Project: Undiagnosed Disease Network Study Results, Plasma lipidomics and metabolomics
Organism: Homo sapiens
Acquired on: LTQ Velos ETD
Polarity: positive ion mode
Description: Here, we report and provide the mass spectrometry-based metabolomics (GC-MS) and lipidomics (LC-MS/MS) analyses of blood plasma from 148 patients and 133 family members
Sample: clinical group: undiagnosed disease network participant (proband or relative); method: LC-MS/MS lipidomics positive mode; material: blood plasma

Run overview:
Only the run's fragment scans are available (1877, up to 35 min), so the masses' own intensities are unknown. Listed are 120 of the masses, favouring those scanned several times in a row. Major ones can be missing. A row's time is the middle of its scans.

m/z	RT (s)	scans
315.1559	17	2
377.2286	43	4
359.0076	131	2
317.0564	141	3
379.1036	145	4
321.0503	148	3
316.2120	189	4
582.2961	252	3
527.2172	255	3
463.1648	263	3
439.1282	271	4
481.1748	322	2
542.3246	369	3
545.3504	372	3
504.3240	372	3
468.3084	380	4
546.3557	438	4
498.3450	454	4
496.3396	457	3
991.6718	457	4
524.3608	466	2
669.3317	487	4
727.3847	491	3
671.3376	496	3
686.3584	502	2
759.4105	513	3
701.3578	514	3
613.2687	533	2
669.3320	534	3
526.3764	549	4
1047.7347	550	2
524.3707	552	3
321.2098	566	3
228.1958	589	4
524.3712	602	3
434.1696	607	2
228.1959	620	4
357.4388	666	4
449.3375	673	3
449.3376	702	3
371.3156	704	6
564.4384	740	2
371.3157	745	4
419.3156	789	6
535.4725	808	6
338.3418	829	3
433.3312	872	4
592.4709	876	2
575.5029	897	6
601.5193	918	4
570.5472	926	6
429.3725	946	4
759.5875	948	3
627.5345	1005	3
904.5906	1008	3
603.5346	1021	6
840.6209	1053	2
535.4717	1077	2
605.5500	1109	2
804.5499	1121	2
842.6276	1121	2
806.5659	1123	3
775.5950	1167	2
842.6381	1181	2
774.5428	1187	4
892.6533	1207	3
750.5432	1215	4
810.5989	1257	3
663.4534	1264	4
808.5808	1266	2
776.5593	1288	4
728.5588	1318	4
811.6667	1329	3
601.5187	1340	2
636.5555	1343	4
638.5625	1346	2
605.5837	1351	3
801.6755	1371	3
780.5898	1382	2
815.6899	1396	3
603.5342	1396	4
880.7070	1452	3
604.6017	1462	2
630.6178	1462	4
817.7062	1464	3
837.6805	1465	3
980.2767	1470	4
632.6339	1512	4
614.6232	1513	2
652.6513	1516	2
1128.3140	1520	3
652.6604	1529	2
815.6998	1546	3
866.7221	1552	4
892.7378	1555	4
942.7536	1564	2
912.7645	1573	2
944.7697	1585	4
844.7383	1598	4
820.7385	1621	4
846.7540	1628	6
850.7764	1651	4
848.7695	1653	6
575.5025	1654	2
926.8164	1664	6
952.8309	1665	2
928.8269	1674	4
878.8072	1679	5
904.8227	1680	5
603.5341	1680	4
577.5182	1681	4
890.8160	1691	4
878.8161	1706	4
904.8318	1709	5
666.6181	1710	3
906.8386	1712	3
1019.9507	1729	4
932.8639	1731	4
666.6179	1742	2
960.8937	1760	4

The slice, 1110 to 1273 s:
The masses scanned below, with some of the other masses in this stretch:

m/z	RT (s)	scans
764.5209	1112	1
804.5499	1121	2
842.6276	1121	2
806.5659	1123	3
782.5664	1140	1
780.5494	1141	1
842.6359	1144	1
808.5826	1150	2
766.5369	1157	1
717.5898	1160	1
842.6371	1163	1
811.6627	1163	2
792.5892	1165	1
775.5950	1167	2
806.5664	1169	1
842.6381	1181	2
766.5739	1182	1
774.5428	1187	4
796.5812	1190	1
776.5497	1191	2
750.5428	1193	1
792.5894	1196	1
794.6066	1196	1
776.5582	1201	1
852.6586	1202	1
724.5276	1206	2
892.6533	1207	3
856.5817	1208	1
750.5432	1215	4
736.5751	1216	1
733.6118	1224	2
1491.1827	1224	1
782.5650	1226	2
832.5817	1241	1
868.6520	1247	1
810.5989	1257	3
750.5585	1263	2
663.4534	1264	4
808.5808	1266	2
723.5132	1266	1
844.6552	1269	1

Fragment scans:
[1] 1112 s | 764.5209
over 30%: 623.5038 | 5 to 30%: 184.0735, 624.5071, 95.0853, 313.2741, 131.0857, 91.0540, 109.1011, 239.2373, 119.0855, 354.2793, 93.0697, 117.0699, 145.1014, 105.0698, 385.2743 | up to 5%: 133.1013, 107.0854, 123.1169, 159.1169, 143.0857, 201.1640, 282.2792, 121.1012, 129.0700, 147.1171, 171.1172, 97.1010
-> Ion formula probably C43H75NO8P+. This scan alone may not settle the call. Estimated probability 0.67.
Annotated peaks: 91.0540 C7H7+; 93.0697 C7H9+; 95.0853 C7H11+; 105.0698 C8H9+; 107.0854 C8H11+; 109.1011 C8H13+; 117.0699 C9H9+; 119.0855 C9H11+; 123.1169 C9H15+; 131.0857 C10H11+; 133.1013 C10H13+; 145.1014 C11H13+; 159.1169 C12H15+; 184.0735 C5H15NO4P+; 239.2373 C16H31O+; 313.2741 C19H37O3+; 354.2793 C24H36NO+; 385.2743 C25H37O3+; 623.5038 C41H67O4+

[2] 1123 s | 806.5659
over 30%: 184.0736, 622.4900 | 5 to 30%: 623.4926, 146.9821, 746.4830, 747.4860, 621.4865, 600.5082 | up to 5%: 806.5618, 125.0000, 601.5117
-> Ion C46H81NO8P+, likely [M+H]+ of C46H80NO8P; structure open. This scan alone may not settle the call. Estimated probability 0.74.
Annotated peaks: 184.0736 C5H15NO4P+; 806.5618 C46H81NO8P+ (precursor)

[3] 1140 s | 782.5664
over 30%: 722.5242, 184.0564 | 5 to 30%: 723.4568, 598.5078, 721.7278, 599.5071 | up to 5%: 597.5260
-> Ion formula probably C44H81NO8P+. Estimated probability 0.74. Likely class: Glycerophospholipids. This scan alone may not settle the call.
Annotated peaks: 722.5242 C42H75O7P+•

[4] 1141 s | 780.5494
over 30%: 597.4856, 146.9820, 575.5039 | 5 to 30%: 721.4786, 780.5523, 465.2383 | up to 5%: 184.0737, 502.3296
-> Ion C42H80NNaO8P+, likely [M+Na]+ of C42H80NO8P; structure open. Estimated probability 0.83. Likely class: Glycerophospholipids.
Annotated peaks: 146.9820 C2H5NaO4P+; 465.2383 C23H39NaO6P+; 721.4786 C39H71NaO8P+; 780.5523 C42H80NNaO8P+ (precursor)

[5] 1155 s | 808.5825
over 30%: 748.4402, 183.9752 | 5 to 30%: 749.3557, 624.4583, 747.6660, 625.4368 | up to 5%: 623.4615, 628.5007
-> The ion is C46H83NO8P+. This scan alone may not settle the call. Much of the strong signal is not assigned to this ion.

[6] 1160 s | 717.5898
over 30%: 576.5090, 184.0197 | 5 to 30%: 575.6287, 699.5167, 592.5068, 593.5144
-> Ion formula probably C40H82N2O6P+. This scan alone may not settle the call.

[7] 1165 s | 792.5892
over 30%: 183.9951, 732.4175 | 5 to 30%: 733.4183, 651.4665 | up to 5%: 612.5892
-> A weak lead: PC O-38:6, C46H82NO7P, [M+H]+. Estimated probability 0.60.

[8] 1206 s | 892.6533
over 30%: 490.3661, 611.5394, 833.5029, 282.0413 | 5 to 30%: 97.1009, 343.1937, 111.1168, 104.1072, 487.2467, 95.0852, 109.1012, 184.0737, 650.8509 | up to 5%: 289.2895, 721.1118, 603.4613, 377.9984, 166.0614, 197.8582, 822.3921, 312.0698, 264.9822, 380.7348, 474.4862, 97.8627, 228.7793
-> Low-mass fragments fit 111.1168 C8H15+, 109.1012 C8H13+, 104.1072 C5H14NO+, 97.1009 C7H13+, 95.0852 C7H11+. No confident formula. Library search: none.

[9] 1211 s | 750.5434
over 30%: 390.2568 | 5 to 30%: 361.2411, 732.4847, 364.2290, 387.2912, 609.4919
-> Ion C43H77NO7P+, likely [M+H]+ of C43H76NO7P; structure open. This scan alone may not settle the call. Estimated probability 0.85.
Annotated peaks: 361.2411 C25H31NO+•; 387.2912 C25H39O3+

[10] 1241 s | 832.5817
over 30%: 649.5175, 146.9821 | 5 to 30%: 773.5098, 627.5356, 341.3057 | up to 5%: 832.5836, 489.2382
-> A weak lead: PC 38:4, C46H84NO8P, [M+Na]+. Estimated probability 0.50.
Annotated peaks: 146.9821 C2H5NaO4P+; 341.3057 C21H41O3+; 489.2382 C25H39NaO6P+; 627.5356 C41H71O4+; 773.5098 C43H75NaO8P+; 832.5836 C46H84NNaO8P+ (precursor)

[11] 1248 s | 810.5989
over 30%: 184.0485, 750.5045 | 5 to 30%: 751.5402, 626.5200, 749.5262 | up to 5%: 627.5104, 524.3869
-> Ion formula probably C46H85NO8P+.

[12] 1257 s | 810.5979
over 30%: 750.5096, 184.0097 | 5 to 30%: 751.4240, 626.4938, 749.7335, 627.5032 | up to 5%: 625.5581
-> Ion formula probably C46H85NO8P+. This scan alone may not settle the call. Much of the strong signal is not assigned to this ion.

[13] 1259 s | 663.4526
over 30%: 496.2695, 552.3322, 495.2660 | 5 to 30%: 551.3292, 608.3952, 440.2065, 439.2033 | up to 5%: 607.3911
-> Likely Tris(2,4-di-tert-butylphenyl)phosphate, CC(C)(C)c1ccc(OP(=O)(Oc2ccc(C(C)(C)C)cc2C(C)(C)C)Oc2ccc(C(C)(C)C)cc2C(C)(C)C)c(C(C)(C)C)c1 (C42H63O4P, [M+H]+).

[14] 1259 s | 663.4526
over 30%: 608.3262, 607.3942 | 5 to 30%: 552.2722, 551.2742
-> Ion formula probably C42H64O4P+. Much of the strong signal is not assigned to this ion.

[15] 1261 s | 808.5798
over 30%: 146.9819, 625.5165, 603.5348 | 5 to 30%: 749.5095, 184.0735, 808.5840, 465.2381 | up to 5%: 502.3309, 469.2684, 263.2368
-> Ion C44H84NNaO8P+, likely [M+Na]+ of C44H84NO8P; structure open. Estimated probability 0.70. Likely class: Glycerophospholipids.
Annotated peaks: 146.9819 C2H5NaO4P+; 465.2381 C23H39NaO6P+; 749.5095 C41H75NaO8P+; 808.5840 C44H84NNaO8P+ (precursor)

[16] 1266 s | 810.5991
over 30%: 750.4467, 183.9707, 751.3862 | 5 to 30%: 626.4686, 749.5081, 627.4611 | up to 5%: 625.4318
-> The ion is C46H85NO8P+. This scan alone may not settle the call. Much of the strong signal is not assigned to this ion.

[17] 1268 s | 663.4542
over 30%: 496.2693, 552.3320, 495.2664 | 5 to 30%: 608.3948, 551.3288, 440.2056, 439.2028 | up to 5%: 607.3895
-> Likely Tris(2,4-di-tert-butylphenyl)phosphate, CC(C)(C)c1ccc(OP(=O)(Oc2ccc(C(C)(C)C)cc2C(C)(C)C)Oc2ccc(C(C)(C)C)cc2C(C)(C)C)c(C(C)(C)C)c1 (C42H63O4P, [M+H]+).

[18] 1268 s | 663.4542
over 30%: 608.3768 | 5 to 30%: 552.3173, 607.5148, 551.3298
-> The ion is C42H64O4P+. This scan alone may not settle the call. Much of the strong signal is not assigned to this ion.

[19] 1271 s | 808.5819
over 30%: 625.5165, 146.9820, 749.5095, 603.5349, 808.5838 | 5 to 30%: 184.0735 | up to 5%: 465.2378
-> Ion formula probably C44H84NNaO8P+. Estimated probability 0.64.
Annotated peaks: 146.9820 C2H5NaO4P+; 749.5095 C41H75NaO8P+; 808.5838 C44H84NNaO8P+ (precursor)

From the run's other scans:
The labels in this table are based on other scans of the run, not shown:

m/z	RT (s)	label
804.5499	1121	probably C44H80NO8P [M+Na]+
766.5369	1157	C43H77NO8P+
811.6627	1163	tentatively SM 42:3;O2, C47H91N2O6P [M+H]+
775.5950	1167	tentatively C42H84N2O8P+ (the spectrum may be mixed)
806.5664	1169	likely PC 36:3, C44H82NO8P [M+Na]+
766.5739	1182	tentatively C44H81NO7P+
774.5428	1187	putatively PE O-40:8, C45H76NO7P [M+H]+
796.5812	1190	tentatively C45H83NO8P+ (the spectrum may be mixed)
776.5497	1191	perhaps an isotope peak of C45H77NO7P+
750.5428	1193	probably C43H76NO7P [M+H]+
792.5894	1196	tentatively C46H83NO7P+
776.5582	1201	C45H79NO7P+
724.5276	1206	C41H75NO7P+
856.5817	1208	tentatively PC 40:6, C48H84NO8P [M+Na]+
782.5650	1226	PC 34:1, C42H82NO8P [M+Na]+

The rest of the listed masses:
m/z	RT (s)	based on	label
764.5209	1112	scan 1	tentatively C43H75NO8P+
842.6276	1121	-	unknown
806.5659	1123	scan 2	probably C46H80NO8P [M+H]+
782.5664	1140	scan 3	tentatively C44H81NO8P+
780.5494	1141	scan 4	probably C42H80NO8P [M+Na]+
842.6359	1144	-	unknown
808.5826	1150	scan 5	probably C46H83NO8P+ (the spectrum may be mixed)
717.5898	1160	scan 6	tentatively C40H82N2O6P+
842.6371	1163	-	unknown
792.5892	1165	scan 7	tentatively PC O-38:6, C46H82NO7P [M+H]+
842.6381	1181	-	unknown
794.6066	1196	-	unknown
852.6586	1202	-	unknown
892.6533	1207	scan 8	unknown
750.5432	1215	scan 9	probably C43H76NO7P [M+H]+
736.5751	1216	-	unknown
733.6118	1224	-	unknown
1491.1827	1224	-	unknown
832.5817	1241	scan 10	tentatively PC 38:4, C46H84NO8P [M+Na]+
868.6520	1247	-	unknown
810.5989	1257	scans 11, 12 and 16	tentatively C46H85NO8P+
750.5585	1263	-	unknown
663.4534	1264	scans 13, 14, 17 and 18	likely Tris(2,4-di-tert-butylphenyl)phosphate, C42H63O4P [M+H]+, usually a lab contaminant
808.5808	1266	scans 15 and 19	probably C44H84NO8P [M+Na]+
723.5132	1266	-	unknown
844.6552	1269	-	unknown